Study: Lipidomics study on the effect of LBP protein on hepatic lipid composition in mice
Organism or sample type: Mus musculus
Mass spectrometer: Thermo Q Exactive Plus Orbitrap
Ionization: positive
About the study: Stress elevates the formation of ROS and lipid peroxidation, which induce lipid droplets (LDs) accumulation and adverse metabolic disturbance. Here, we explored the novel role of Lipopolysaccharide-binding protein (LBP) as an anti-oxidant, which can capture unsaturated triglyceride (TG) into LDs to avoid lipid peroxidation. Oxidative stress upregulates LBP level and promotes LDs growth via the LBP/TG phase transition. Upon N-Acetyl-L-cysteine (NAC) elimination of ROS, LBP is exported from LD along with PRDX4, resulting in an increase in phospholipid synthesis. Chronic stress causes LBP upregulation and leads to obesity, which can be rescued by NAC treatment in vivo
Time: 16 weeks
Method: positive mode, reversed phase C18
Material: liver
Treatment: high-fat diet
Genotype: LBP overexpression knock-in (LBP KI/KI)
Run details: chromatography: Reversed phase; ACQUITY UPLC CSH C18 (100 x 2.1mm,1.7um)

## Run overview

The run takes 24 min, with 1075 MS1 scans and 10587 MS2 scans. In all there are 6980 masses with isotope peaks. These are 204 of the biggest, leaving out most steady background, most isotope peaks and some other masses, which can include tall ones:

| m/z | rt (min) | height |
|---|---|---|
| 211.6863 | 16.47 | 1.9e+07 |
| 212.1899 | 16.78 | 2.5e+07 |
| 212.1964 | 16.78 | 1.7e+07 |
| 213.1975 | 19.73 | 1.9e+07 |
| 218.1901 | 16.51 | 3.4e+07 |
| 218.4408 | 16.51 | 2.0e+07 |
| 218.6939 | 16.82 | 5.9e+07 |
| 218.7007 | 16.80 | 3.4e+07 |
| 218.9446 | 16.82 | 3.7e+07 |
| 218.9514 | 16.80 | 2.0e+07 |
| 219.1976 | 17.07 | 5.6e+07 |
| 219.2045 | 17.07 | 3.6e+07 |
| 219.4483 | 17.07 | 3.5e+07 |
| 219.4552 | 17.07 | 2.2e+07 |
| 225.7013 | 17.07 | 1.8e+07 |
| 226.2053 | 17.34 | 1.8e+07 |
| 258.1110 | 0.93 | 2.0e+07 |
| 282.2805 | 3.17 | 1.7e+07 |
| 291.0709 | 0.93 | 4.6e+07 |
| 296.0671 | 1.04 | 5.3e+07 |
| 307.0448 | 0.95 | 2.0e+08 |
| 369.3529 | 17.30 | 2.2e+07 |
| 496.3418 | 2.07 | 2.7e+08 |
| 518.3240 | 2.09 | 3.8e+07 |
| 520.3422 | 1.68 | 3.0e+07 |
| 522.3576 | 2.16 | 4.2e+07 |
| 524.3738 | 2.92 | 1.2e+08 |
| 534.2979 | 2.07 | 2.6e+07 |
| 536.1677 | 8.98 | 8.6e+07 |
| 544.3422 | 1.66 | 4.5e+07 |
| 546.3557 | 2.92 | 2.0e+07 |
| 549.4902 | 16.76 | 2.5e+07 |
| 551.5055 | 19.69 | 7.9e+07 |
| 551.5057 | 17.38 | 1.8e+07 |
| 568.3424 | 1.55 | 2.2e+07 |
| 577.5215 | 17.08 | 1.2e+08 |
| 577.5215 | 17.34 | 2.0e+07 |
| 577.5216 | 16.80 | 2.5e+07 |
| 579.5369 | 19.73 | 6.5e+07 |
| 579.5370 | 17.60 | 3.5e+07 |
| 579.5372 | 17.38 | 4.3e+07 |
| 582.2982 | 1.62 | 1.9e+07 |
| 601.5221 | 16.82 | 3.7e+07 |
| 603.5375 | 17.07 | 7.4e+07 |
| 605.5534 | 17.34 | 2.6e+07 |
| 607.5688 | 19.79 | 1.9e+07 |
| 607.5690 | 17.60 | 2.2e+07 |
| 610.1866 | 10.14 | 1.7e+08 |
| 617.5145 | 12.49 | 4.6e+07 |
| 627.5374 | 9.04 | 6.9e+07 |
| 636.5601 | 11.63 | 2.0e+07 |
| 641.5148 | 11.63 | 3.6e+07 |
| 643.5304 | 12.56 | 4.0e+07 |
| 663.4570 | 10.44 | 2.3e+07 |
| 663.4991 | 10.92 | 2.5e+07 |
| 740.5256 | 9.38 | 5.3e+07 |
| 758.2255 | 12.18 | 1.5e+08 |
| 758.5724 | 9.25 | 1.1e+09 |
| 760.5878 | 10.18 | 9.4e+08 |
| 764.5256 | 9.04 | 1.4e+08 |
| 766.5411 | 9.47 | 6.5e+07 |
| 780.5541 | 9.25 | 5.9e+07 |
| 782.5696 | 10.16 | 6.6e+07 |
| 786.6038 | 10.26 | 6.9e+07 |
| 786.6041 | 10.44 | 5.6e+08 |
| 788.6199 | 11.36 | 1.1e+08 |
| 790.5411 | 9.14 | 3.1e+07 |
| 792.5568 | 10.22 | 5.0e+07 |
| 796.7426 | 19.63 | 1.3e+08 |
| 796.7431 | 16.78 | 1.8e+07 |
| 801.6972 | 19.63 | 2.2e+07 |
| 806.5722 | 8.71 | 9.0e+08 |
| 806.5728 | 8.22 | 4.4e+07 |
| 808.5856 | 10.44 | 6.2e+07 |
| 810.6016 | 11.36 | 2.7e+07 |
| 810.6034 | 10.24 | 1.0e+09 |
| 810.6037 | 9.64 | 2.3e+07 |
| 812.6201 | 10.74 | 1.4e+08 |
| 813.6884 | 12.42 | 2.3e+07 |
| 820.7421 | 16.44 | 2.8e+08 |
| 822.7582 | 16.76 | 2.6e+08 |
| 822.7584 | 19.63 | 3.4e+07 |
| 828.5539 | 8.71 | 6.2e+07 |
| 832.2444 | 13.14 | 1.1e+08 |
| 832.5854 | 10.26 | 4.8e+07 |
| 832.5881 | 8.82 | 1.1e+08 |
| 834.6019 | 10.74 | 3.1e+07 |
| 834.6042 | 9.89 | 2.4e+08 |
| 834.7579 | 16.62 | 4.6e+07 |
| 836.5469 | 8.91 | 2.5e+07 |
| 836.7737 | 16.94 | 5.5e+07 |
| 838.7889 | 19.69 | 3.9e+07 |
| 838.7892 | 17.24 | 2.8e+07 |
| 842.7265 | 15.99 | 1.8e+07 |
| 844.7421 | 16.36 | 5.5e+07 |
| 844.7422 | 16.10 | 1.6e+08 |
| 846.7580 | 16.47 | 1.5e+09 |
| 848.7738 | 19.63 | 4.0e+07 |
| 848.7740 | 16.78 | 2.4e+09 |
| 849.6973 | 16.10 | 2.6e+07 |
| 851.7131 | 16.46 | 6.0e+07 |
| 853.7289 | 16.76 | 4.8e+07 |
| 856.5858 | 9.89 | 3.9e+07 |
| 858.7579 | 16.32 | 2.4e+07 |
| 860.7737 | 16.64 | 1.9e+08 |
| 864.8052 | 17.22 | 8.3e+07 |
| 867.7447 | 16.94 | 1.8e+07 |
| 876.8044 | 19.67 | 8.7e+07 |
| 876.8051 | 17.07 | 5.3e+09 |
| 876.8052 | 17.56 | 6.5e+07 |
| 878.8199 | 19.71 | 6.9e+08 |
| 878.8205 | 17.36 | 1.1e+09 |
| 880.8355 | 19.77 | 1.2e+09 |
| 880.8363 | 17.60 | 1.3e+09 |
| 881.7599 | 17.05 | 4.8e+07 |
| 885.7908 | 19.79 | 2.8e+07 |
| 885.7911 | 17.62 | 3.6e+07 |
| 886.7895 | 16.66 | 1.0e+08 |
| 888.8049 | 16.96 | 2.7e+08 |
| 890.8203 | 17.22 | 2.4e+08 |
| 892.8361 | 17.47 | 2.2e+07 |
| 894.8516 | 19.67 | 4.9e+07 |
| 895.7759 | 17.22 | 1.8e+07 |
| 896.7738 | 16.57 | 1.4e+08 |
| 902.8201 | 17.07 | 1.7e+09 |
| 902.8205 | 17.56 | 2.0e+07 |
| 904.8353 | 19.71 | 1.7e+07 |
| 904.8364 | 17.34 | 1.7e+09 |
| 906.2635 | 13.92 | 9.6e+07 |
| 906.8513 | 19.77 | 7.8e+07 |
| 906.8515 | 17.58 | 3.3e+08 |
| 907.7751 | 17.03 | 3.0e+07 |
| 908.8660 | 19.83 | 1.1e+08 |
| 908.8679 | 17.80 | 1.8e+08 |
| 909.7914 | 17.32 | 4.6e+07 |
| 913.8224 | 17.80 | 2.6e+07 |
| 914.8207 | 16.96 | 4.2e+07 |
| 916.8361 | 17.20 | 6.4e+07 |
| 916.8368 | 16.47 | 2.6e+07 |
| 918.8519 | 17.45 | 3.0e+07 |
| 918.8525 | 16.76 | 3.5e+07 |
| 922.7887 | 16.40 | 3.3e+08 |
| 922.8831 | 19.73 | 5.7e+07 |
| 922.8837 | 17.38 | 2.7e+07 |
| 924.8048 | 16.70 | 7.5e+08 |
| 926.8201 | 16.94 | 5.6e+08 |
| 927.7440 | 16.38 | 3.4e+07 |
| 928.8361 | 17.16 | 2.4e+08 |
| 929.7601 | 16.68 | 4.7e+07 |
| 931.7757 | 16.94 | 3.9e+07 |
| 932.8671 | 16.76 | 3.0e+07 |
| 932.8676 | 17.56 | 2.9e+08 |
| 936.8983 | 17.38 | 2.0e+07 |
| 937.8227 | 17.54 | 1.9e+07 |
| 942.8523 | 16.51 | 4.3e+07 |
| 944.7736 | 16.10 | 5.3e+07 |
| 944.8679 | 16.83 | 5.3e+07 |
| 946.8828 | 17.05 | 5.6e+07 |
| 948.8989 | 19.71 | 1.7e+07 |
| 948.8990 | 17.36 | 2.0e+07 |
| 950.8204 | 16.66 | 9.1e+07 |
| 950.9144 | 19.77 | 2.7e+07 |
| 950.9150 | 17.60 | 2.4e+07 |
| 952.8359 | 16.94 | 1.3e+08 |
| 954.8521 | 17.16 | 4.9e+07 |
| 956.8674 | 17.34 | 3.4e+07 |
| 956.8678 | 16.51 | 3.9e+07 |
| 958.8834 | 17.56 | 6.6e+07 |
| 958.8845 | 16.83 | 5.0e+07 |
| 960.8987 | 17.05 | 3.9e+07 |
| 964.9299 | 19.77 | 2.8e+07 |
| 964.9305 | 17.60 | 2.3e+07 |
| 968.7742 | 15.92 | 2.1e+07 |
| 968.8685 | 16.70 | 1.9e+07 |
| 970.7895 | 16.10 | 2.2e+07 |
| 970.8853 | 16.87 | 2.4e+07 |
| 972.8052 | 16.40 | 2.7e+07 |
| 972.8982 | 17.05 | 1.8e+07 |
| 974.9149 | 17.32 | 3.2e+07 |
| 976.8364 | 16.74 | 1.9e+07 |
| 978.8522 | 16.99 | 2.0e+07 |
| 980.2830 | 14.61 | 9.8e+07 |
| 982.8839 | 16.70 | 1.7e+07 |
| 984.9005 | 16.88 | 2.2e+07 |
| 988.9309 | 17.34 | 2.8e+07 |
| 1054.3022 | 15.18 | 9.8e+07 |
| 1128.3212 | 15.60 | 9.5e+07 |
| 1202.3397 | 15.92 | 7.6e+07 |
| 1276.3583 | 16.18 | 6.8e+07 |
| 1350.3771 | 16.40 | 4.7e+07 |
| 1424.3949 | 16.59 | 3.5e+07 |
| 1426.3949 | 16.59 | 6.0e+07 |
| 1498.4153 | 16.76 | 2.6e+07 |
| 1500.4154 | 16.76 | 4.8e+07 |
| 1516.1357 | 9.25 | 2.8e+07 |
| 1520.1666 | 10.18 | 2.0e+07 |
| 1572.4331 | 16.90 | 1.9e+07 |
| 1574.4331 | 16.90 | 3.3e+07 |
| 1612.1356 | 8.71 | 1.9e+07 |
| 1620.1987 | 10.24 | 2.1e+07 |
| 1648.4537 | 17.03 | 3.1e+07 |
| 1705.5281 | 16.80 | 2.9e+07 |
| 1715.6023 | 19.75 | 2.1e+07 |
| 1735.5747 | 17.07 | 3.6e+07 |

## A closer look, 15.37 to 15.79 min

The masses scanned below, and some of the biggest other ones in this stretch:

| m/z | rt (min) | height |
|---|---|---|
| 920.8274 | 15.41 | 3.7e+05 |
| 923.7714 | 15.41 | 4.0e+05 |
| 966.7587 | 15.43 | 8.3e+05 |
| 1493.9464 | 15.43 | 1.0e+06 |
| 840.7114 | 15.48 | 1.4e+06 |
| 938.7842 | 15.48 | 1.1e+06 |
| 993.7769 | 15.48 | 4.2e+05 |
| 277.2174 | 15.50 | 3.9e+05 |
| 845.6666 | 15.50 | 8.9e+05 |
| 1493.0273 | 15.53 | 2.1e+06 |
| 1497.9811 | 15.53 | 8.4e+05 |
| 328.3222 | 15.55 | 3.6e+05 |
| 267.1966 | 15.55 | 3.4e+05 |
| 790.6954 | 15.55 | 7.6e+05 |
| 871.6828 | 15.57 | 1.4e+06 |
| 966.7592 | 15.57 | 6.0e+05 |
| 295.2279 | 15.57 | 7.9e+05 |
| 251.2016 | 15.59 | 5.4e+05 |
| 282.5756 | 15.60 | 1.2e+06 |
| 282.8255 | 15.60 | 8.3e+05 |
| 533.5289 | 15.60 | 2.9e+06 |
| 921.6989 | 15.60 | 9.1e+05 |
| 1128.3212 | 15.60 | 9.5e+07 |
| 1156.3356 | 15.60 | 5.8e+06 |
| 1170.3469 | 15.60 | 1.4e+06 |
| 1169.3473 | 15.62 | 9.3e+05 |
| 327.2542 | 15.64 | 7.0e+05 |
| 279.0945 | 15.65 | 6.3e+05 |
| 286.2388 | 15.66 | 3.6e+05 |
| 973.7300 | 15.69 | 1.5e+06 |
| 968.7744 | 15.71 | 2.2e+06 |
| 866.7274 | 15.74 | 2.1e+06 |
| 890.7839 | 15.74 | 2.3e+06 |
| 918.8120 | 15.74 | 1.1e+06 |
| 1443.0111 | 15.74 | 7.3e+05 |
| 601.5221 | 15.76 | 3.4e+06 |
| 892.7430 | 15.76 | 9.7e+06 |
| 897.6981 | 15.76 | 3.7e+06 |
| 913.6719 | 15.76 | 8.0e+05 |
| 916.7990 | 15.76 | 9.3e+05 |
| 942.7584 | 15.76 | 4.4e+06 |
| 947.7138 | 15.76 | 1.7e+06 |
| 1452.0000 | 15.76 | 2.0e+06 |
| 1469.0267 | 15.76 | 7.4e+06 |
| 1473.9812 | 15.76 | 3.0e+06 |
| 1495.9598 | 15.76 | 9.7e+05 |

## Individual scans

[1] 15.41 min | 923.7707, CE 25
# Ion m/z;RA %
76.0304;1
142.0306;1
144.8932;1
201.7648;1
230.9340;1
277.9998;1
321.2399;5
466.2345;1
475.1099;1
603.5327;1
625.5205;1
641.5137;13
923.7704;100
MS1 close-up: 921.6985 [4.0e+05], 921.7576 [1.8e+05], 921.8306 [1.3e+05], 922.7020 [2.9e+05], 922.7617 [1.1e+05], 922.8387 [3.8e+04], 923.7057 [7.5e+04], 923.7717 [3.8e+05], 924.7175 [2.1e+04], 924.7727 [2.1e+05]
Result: Ion formula C57H104NaO7+; adduct and structure open. Another ion of the same compound would help confirm this.

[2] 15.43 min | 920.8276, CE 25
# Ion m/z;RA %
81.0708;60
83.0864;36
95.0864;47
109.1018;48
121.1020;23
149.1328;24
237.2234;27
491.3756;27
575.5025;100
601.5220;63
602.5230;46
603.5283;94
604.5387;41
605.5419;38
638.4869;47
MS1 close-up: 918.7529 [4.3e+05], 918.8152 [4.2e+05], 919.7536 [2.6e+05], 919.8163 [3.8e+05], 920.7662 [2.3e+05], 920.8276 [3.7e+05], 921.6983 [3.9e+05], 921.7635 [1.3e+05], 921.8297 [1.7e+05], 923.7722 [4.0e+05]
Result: By mass alone: 121.1020 C9H13+, 109.1018 C8H13+, 95.0864 C7H11+, 83.0864 C6H11+, 81.0708 C6H9+.

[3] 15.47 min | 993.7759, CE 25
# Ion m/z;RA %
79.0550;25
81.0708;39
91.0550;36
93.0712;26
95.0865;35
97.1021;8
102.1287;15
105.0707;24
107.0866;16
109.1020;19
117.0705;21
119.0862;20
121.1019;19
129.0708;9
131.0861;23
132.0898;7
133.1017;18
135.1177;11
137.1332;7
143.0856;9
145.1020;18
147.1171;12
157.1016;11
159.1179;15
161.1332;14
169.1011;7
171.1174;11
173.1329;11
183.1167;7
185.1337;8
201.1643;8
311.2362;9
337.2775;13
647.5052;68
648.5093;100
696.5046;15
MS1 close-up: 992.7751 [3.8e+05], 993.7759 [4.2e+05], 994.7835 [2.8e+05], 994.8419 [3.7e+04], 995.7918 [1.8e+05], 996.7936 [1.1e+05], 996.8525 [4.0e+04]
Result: Ion formula C65H102NO6+; adduct and structure open. Class: Glycerolipids. The selected precursor is its M+1 isotope peak.

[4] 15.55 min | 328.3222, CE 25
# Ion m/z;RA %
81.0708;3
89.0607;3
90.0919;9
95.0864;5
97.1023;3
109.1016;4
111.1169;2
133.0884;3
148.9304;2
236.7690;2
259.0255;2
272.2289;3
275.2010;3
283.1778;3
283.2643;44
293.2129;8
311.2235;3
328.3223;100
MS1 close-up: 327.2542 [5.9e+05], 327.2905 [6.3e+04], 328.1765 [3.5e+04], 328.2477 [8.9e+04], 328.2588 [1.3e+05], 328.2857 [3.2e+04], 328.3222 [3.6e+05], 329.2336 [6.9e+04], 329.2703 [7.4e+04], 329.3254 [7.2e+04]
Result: Ion formula C20H42NO2+; adduct and structure open.
Candidates for C20H41NO2 [M+H]+, with the chance of each: 2-(dimethylamino)ethyl hexadecanoate, CCCCCCCCCCCCCCCC(=O)OCCN(C)C (25%) | 1-(dimethylamino)ethyl hexadecanoate, CCCCCCCCCCCCCCCC(=O)OC(C)N(C)C (7%) | N-ethyl-N-(2-hydroxyethyl)hexadecanamide, CCCCCCCCCCCCCCCC(=O)N(CC)CCO (6%) | other (62%)
Peak formulas, by exact mass: 328.3223 C20H42NO2+ (precursor) | 283.2643 C18H35O2+ (C2H7N lost) | 111.1169 C8H15+ | 109.1016 C8H13+ | 97.1023 C7H13+ | 95.0864 C7H11+ | 90.0919 C4H12NO+ | 81.0708 C6H9+

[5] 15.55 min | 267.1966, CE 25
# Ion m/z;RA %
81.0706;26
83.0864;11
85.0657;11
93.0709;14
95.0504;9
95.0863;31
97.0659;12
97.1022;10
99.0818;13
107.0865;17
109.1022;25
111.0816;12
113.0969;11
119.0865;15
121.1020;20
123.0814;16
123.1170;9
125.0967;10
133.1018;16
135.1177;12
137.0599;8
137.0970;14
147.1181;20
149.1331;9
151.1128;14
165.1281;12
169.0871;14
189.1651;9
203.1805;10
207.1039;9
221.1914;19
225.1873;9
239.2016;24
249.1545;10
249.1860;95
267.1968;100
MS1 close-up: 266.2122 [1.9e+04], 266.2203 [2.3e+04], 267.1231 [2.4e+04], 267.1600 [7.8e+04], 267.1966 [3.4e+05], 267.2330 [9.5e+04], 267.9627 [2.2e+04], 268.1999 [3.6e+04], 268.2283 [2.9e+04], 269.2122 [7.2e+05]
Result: Level 3: related to the [M+H]+ ion of b-Caryophyllene oxide, C=C1CCC2OC2(C)CCC2C1CC2(C)C, with +CH2O2 (+46.0055 Da). Ion C16H27O3+, neutral C16H26O3. The link is tentative.
Peak formulas, by exact mass: 267.1968 C16H27O3+ (precursor) | 249.1860 C16H25O2+ (H2O lost) | 221.1914 C15H25O+ (CH2O2 lost) | 203.1805 C15H23+ (CH2O2 + H2O lost) | 169.0871 C9H13O3+ (C7H14 lost) | 165.1281 C11H17O+ (C5H10O2 lost) | 151.1128 C10H15O+ (C6H12O2 lost) | 149.1331 C11H17+ (C5H10O3 lost) | 147.1181 C11H15+ (C5H12O3 lost) | 137.0970 C9H13O+ (C7H14O2 lost) | 137.0599 C8H9O2+ (C8H18O lost) | 135.1177 C10H15+ (C6H12O3 lost) | 133.1018 C10H13+ (C6H14O3 lost) | 125.0967 C8H13O+ (C8H14O2 lost) | 123.1170 C9H15+ (C7H12O3 lost) | 123.0814 C8H11O+ (C8H16O2 lost) | 121.1020 C9H13+ (C7H14O3 lost) | 119.0865 C9H11+ (C7H16O3 lost) | 111.0816 C7H11O+ (C9H16O2 lost) | 109.1022 C8H13+ (C8H14O3 lost) | 107.0865 C8H11+ (C8H16O3 lost) | 97.1022 C7H13+ (C9H14O3 lost) | 97.0659 C6H9O+ (C10H18O2 lost) | 95.0863 C7H11+ (C9H16O3 lost) | 93.0709 C7H9+ (C9H18O3 lost) | 85.0657 C5H9O+ (C11H18O2 lost) | 83.0864 C6H11+ (C10H16O3 lost) | 81.0706 C6H9+ (C10H18O3 lost)

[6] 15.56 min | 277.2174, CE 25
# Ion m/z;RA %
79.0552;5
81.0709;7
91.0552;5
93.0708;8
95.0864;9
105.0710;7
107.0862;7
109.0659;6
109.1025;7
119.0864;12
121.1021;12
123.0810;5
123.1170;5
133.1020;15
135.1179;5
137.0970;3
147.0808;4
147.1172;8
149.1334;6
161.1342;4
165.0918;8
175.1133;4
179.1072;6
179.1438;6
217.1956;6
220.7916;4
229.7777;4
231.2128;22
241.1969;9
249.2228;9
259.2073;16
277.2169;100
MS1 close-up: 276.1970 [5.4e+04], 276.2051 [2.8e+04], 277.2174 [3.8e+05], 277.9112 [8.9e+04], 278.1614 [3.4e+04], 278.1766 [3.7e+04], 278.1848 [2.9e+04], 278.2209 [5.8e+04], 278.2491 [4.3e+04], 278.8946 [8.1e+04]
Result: Ion formula C18H29O2+; adduct and structure open.
Peak formulas, by exact mass: 277.2169 C18H29O2+ (precursor) | 259.2073 C18H27O+ (H2O lost) | 249.2228 C17H29O+ (CO lost) | 241.1969 C18H25+ (2 H2O lost) | 231.2128 C17H27+ (CH2O2 lost) | 179.1438 C12H19O+ (C6H10O lost) | 179.1072 C11H15O2+ (C7H14 lost) | 175.1133 C12H15O+ (C6H14O lost) | 165.0918 C10H13O2+ (C8H16 lost) | 161.1342 C12H17+ (C6H12O2 lost) | 149.1334 C11H17+ (C7H12O2 lost) | 147.1172 C11H15+ (C7H14O2 lost) | 147.0808 C10H11O+ (C8H18O lost) | 137.0970 C9H13O+ (C9H16O lost) | 135.1179 C10H15+ (C8H14O2 lost) | 133.1020 C10H13+ (C8H16O2 lost) | 123.1170 C9H15+ (C9H14O2 lost) | 123.0810 C8H11O+ (C10H18O lost) | 121.1021 C9H13+ (C9H16O2 lost) | 119.0864 C9H11+ (C9H18O2 lost) | 109.1025 C8H13+ (C10H16O2 lost) | 109.0659 C7H9O+ (C11H20O lost) | 107.0862 C8H11+ (C10H18O2 lost) | 105.0710 C8H9+ (C10H20O2 lost) | 95.0864 C7H11+ (C11H18O2 lost) | 93.0708 C7H9+ (C11H20O2 lost) | 91.0552 C7H7+ (C11H22O2 lost) | 81.0709 C6H9+ (C12H20O2 lost) | 79.0552 C6H7+ (C12H22O2 lost)

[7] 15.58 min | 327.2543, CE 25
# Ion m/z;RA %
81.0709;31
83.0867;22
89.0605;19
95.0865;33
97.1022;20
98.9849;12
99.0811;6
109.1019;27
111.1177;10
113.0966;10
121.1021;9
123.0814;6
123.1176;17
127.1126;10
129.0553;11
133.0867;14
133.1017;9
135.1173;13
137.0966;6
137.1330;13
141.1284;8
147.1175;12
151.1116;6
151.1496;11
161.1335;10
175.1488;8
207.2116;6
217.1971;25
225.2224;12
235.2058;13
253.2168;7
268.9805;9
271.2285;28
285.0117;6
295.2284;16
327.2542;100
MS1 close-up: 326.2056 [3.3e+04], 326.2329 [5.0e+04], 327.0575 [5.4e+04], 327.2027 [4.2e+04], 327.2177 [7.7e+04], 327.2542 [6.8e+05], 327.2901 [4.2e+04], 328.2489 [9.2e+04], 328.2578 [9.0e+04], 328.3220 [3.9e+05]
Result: Ion formula C19H35O4+; adduct and structure open.
Peak formulas, by exact mass: 327.2542 C19H35O4+ (precursor) | 295.2284 C18H31O3+ (CH4O lost) | 271.2285 C16H31O3+ (C3H4O lost) | 225.2224 C15H29O+ (C4H6O3 lost) | 217.1971 C16H25+ | 207.2116 C15H27+ (C4H8O4 lost) | 175.1488 C13H19+ | 161.1335 C12H17+ | 151.1496 C11H19+ (C8H16O4 lost) | 147.1175 C11H15+ | 141.1284 C9H17O+ (C10H18O3 lost) | 137.1330 C10H17+ (C9H18O4 lost) | 137.0966 C9H13O+ (C10H22O3 lost) | 135.1173 C10H15+ (C9H20O4 lost) | 133.1017 C10H13+ | 129.0553 C6H9O3+ (C13H26O lost) | 127.1126 C8H15O+ | 123.1176 C9H15+ | 123.0814 C8H11O+ | 121.1021 C9H13+ | 113.0966 C7H13O+ | 111.1177 C8H15+ | 109.1019 C8H13+ | 99.0811 C6H11O+ | 97.1022 C7H13+ | 95.0865 C7H11+ | 83.0867 C6H11+ | 81.0709 C6H9+

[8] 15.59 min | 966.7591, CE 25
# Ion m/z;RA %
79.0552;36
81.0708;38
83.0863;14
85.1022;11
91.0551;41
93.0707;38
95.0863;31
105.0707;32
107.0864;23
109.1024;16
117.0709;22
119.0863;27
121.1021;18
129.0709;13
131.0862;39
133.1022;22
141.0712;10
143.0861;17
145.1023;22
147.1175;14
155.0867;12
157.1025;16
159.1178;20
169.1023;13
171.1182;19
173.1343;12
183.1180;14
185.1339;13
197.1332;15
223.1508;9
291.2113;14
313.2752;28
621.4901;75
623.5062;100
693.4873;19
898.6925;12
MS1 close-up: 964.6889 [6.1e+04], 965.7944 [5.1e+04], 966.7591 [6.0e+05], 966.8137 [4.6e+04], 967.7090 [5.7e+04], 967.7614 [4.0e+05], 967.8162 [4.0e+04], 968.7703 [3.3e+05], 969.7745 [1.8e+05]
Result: Likely formula C63H96O6 ([M+NH4]+, ion C63H100NO6+). Class: Glycerolipids.
Peak formulas, by exact mass: 898.6925 C62H90O4+• | 623.5062 C41H67O4+ | 313.2752 C19H37O3+ | 223.1508 C17H19+ | 197.1332 C15H17+ | 185.1339 C14H17+ | 183.1180 C14H15+ | 173.1343 C13H17+ | 171.1182 C13H15+ | 169.1023 C13H13+ | 159.1178 C12H15+ | 157.1025 C12H13+ | 155.0867 C12H11+ | 147.1175 C11H15+ | 145.1023 C11H13+ | 143.0861 C11H11+ | 141.0712 C11H9+ | 133.1022 C10H13+ | 131.0862 C10H11+ | 129.0709 C10H9+ | 121.1021 C9H13+ | 119.0863 C9H11+ | 117.0709 C9H9+ | 109.1024 C8H13+ | 107.0864 C8H11+ | 105.0707 C8H9+ | 95.0863 C7H11+ | 93.0707 C7H9+ | 91.0551 C7H7+ | 85.1022 C6H13+ | 83.0863 C6H11+ | 81.0708 C6H9+ | 79.0552 C6H7+

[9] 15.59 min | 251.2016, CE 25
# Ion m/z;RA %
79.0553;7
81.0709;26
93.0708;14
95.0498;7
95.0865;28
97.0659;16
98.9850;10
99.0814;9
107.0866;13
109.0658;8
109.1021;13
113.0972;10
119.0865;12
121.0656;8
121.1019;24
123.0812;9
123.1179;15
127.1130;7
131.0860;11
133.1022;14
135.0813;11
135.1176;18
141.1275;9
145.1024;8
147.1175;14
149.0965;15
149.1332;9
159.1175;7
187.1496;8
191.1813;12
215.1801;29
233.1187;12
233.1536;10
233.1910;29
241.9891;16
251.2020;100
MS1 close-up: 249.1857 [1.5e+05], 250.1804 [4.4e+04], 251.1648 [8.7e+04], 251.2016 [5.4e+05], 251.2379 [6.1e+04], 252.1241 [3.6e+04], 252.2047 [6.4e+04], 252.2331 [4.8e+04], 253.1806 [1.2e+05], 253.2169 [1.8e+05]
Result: Ion formula C16H27O2+; adduct and structure open.
Peak formulas, by exact mass: 251.2020 C16H27O2+ (precursor) | 233.1910 C16H25O+ (H2O lost) | 191.1813 C14H23+ (C2H4O2 lost) | 187.1496 C14H19+ | 149.1332 C11H17+ (C5H10O2 lost) | 149.0965 C10H13O+ (C6H14O lost) | 147.1175 C11H15+ (C5H12O2 lost) | 135.1176 C10H15+ (C6H12O2 lost) | 135.0813 C9H11O+ (C7H16O lost) | 133.1022 C10H13+ (C6H14O2 lost) | 131.0860 C10H11+ | 127.1130 C8H15O+ (C8H12O lost) | 123.1179 C9H15+ (C7H12O2 lost) | 123.0812 C8H11O+ (C8H16O lost) | 121.1019 C9H13+ (C7H14O2 lost) | 121.0656 C8H9O+ (C8H18O lost) | 119.0865 C9H11+ (C7H16O2 lost) | 113.0972 C7H13O+ (C9H14O lost) | 109.1021 C8H13+ (C8H14O2 lost) | 109.0658 C7H9O+ (C9H18O lost) | 107.0866 C8H11+ (C8H16O2 lost) | 99.0814 C6H11O+ (C10H16O lost) | 97.0659 C6H9O+ (C10H18O lost) | 95.0865 C7H11+ (C9H16O2 lost) | 95.0498 C6H7O+ (C10H20O lost) | 93.0708 C7H9+ (C9H18O2 lost) | 81.0709 C6H9+ (C10H18O2 lost) | 79.0553 C6H7+ (C10H20O2 lost)

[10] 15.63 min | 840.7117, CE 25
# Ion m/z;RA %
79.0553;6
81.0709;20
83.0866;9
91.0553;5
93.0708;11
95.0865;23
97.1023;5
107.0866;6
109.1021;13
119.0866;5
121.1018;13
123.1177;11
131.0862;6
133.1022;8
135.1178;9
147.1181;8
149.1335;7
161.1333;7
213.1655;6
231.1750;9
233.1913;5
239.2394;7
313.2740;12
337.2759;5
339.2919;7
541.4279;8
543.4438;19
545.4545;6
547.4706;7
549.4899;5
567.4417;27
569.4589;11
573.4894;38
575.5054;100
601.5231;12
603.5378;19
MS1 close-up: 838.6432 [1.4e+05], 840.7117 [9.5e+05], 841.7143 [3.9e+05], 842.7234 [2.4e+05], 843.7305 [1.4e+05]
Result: [M+NH4]+ of TG 50:6, C53H90O6 (rule-based lipid annotation).
Peak formulas, by exact mass: 603.5378 C39H71O4+ | 601.5231 C39H69O4+ | 569.4589 C37H61O4+ | 549.4899 C35H65O4+ | 543.4438 C35H59O4+ | 541.4279 C35H57O4+ | 339.2919 C21H39O3+ | 337.2759 C21H37O3+ | 239.2394 C16H31O+ | 233.1913 C16H25O+ | 213.1655 C16H21+ | 161.1333 C12H17+ | 149.1335 C11H17+ | 147.1181 C11H15+ | 135.1178 C10H15+ | 133.1022 C10H13+ | 131.0862 C10H11+ | 123.1177 C9H15+ | 121.1018 C9H13+ | 119.0866 C9H11+ | 109.1021 C8H13+ | 107.0866 C8H11+ | 97.1023 C7H13+ | 95.0865 C7H11+ | 93.0708 C7H9+ | 91.0553 C7H7+ | 83.0866 C6H11+ | 81.0709 C6H9+ | 79.0553 C6H7+

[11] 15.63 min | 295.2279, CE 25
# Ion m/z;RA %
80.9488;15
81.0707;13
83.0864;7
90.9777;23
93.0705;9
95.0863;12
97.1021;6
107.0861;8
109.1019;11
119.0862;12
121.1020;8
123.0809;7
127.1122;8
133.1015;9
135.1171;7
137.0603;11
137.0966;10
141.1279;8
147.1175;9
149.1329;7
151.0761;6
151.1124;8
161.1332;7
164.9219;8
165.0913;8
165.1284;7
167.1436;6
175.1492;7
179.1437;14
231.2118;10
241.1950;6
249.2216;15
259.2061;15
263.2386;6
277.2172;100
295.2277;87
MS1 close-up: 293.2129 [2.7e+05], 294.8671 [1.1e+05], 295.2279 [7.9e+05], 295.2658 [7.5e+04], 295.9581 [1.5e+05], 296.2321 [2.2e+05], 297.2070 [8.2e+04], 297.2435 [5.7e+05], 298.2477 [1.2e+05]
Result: Likely formula C18H30O3 ([M+H]+, ion C18H31O3+).

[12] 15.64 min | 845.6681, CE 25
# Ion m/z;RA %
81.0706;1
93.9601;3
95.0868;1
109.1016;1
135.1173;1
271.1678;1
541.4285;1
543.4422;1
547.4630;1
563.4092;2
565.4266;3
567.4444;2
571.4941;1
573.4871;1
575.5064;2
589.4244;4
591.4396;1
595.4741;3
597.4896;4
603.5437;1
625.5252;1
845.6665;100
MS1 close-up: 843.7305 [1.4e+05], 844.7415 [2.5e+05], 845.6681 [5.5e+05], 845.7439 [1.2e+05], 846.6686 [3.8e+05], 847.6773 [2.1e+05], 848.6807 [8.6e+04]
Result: Elutes with scan 10, and together they fit one molecule, C53H90O6, as [M+NH4]+ there and [M+Na]+ here. So this ion is probably C53H90NaO6+.
Peak formulas, by exact mass: 845.6665 C53H90NaO6+ (precursor) | 625.5252 C41H69O4+ | 597.4896 C37H66NaO4+ | 595.4741 C37H64NaO4+ | 571.4941 C41H63O+ | 565.4266 C35H58NaO4+ | 543.4422 C33H60NaO4+ | 135.1173 C10H15+ | 109.1016 C8H13+ | 95.0868 C7H11+ | 81.0706 C6H9+

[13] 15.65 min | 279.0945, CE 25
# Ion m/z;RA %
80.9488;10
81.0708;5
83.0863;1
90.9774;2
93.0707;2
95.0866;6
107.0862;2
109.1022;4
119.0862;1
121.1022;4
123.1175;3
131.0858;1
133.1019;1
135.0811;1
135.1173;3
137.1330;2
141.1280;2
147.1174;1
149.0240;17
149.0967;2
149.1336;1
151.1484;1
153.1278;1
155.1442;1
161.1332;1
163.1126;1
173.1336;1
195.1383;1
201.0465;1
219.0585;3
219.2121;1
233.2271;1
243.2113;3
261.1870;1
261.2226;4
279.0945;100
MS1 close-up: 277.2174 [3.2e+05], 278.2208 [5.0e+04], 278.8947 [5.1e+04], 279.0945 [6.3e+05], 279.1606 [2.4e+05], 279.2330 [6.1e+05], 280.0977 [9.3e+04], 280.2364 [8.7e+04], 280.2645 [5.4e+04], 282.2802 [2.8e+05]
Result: Best ion formula, uncertain: C18H16OP+. A better scan would help confirm this. The spectrum may be mixed.

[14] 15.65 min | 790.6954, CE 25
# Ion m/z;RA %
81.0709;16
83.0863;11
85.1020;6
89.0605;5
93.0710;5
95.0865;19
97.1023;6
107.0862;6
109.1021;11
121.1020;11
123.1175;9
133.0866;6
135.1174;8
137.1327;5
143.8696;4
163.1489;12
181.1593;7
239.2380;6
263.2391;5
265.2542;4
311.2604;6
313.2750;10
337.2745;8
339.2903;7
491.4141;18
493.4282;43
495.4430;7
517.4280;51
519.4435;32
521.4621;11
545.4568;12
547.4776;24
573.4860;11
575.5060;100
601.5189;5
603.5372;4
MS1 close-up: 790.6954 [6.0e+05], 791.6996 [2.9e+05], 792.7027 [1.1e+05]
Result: [M+NH4]+ of TG 46:3, C49H88O6 (rule-based lipid annotation).
Peak formulas, by exact mass: 603.5372 C39H71O4+ (C10H21NO2 lost) | 575.5060 C37H67O4+ | 547.4776 C35H63O4+ | 521.4621 C33H61O4+ | 519.4435 C33H59O4+ | 517.4280 C33H57O4+ | 495.4430 C31H59O4+ | 493.4282 C31H57O4+ | 491.4141 C31H55O4+ | 313.2750 C19H37O3+ | 311.2604 C19H35O3+ | 263.2391 C18H31O+ | 239.2380 C16H31O+ | 181.1593 C12H21O+ | 163.1489 C12H19+ | 137.1327 C10H17+ | 135.1174 C10H15+ | 123.1175 C9H15+ | 121.1020 C9H13+ | 109.1021 C8H13+ | 107.0862 C8H11+ | 97.1023 C7H13+ | 95.0865 C7H11+ | 93.0710 C7H9+ | 85.1020 C6H13+ | 83.0863 C6H11+ | 81.0709 C6H9+

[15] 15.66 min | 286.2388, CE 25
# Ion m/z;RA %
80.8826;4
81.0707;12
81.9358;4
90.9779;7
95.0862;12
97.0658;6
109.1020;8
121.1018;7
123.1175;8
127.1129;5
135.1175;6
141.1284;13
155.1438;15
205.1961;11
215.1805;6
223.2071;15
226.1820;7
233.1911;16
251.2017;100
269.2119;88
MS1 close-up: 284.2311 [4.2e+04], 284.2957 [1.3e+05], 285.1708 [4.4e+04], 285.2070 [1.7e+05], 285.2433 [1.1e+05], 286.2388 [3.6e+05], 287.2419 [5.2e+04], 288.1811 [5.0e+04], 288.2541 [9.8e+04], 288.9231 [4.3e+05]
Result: Likely formula C16H28O3 ([M+NH4]+, ion C16H32NO3+).
Peak formulas, by exact mass: 251.2017 C16H27O2+ (H2O + NH3 lost) | 233.1911 C16H25O+ (2 H2O + NH3 lost) | 226.1820 C13H24NO2+ (C3H8O lost) | 223.2071 C15H27O+ (CH5NO2 lost) | 215.1805 C16H23+ | 205.1961 C15H25+ | 155.1438 C10H19O+ (C6H13NO2 lost) | 141.1284 C9H17O+ (C7H15NO2 lost) | 135.1175 C10H15+ | 127.1129 C8H15O+ (C8H17NO2 lost) | 123.1175 C9H15+ (C7H17NO3 lost) | 121.1018 C9H13+ | 109.1020 C8H13+ (C8H19NO3 lost) | 97.0658 C6H9O+ (C10H23NO2 lost) | 95.0862 C7H11+ (C9H21NO3 lost) | 81.0707 C6H9+

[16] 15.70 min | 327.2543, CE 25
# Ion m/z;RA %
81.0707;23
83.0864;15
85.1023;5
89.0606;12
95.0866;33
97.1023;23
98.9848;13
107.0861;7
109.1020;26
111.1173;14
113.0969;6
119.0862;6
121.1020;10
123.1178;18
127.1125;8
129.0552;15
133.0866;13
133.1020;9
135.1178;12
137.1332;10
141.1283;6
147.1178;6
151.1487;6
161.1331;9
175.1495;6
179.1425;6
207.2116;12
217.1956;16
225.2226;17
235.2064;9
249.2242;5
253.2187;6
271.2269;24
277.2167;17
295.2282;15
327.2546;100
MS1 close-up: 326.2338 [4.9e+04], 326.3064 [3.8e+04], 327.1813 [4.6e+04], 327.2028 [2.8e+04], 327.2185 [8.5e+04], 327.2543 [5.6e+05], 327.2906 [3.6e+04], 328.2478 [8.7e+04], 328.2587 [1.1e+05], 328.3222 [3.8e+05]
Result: Ion formula C19H35O4+; adduct and structure open.
Peak formulas, by exact mass: 327.2546 C19H35O4+ (precursor) | 295.2282 C18H31O3+ (CH4O lost) | 253.2187 C16H29O2+ (C3H6O2 lost) | 249.2242 C17H29O+ (C2H6O3 lost) | 225.2226 C15H29O+ (C4H6O3 lost) | 207.2116 C15H27+ (C4H8O4 lost) | 175.1495 C13H19+ | 161.1331 C12H17+ | 151.1487 C11H19+ (C8H16O4 lost) | 147.1178 C11H15+ | 141.1283 C9H17O+ (C10H18O3 lost) | 137.1332 C10H17+ (C9H18O4 lost) | 135.1178 C10H15+ (C9H20O4 lost) | 133.1020 C10H13+ | 129.0552 C6H9O3+ (C13H26O lost) | 127.1125 C8H15O+ | 123.1178 C9H15+ | 121.1020 C9H13+ | 119.0862 C9H11+ | 113.0969 C7H13O+ | 111.1173 C8H15+ | 109.1020 C8H13+ | 107.0861 C8H11+ | 97.1023 C7H13+ | 95.0866 C7H11+ | 85.1023 C6H13+ | 83.0864 C6H11+ | 81.0707 C6H9+

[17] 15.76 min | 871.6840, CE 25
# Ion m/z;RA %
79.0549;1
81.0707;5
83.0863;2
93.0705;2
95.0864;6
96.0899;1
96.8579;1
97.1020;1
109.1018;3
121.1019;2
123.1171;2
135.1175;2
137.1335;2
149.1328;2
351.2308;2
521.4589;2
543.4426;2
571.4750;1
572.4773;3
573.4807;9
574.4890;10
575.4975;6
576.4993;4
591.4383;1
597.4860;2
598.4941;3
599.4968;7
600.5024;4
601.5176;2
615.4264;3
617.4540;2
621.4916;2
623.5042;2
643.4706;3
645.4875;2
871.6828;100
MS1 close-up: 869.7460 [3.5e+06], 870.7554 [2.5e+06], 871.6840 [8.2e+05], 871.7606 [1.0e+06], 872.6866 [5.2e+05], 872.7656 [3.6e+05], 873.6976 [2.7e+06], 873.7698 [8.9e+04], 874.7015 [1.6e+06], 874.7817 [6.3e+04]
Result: Ion formula C55H92NaO6+; adduct and structure open. Another ion of the same compound would help confirm this. The spectrum may be mixed.

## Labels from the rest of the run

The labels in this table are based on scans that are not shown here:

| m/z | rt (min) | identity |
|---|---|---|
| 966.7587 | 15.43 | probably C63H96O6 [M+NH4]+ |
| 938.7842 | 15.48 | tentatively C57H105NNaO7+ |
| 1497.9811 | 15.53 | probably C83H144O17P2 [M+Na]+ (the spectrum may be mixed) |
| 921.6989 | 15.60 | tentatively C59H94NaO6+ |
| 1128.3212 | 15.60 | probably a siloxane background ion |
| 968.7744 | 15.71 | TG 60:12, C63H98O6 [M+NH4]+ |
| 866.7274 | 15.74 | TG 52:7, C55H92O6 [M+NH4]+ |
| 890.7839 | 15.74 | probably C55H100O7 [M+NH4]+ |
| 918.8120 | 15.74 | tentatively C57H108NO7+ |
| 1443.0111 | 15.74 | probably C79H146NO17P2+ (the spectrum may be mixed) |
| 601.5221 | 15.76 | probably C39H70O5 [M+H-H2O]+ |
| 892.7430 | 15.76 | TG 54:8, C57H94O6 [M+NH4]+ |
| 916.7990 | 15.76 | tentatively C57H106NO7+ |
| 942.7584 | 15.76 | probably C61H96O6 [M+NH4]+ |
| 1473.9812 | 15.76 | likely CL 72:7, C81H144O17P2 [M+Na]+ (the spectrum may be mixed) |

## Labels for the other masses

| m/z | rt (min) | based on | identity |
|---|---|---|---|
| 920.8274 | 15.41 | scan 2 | unlabelled |
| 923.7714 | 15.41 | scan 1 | probably C57H104NaO7+ |
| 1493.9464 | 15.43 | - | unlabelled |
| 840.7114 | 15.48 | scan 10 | TG 50:6, C53H90O6 [M+NH4]+ |
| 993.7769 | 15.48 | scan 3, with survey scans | probably an isotope peak of 992.7755 |
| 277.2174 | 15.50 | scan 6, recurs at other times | C18H29O2+ (perhaps background, or a peak's tail) |
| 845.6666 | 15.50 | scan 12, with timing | probably [M+Na]+ of the molecule that gives 840.7114 (TG 50:6) |
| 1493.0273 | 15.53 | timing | probably [M+NH4]+ of the molecule that gives 1497.9811 (C83H144O17P2) |
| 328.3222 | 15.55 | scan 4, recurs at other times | C20H42NO2+ (perhaps background, or a peak's tail) |
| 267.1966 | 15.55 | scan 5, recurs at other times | probably C16H26O3 [M+H]+ (perhaps background, or a peak's tail) |
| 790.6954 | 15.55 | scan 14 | TG 46:3, C49H88O6 [M+NH4]+ |
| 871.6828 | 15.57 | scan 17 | probably C55H92NaO6+ (the spectrum may be mixed) |
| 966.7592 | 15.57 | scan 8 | probably C63H96O6 [M+NH4]+ |
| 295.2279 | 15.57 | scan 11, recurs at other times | probably C18H30O3 [M+H]+ (perhaps background, or a peak's tail) |
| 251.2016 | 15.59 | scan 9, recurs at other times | C16H27O2+ (perhaps background, or a peak's tail) |
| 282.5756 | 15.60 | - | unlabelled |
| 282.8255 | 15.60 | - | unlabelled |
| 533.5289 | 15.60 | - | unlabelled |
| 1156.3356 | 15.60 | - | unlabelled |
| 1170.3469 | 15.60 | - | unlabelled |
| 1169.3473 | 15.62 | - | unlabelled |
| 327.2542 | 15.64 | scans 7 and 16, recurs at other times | C19H35O4+ (perhaps background, or a peak's tail) |
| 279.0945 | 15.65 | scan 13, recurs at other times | tentatively C18H16OP+ (the spectrum may be mixed) (perhaps background, or a peak's tail) |
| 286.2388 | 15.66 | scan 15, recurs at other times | probably C16H28O3 [M+NH4]+ (perhaps background, or a peak's tail) |
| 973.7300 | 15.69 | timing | probably [M+Na]+ of the molecule that gives 968.7744 (TG 60:12) |
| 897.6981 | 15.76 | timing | probably [M+Na]+ of the molecule that gives 892.7430 (TG 54:8) |
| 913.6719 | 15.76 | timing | probably [M+K]+ of the molecule that gives 892.7430 (TG 54:8) |
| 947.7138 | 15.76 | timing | probably [M+Na]+ of the molecule that gives 942.7584 (C61H96O6) |
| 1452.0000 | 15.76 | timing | probably [M+H]+ of the molecule that gives 1473.9812 (likely CL 72:7) |
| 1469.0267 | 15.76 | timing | probably [M+NH4]+ of the molecule that gives 1473.9812 (likely CL 72:7) |
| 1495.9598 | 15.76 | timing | probably [M+2Na-H]+ of the molecule that gives 1473.9812 (likely CL 72:7) |

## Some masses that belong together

- At 15.48 min, 2 masses probably come from one molecule, TG 50:6 (C53H90O6): 840.7114 [M+NH4]+ and 845.6666 [M+Na]+.
- At 15.53 min, 2 masses probably come from one molecule, C83H144O17P2: 1497.9811 [M+Na]+ and 1493.0273 [M+NH4]+.
- At 15.71 min, 2 masses probably come from one molecule, TG 60:12 (C63H98O6): 968.7744 [M+NH4]+ and 973.7300 [M+Na]+.
- At 15.76 min, 3 masses probably come from one molecule, TG 54:8 (C57H94O6): 892.7430 [M+NH4]+, 897.6981 [M+Na]+ and 913.6719 [M+K]+.
- At 15.76 min, 4 masses probably come from one molecule, likely CL 72:7 (C81H144O17P2): 1473.9812 [M+Na]+, 1452.0000 [M+H]+, 1469.0267 [M+NH4]+ and 1495.9598 [M+2Na-H]+.
- At 15.76 min, 2 masses probably come from one molecule, C61H96O6: 942.7584 [M+NH4]+ and 947.7138 [M+Na]+.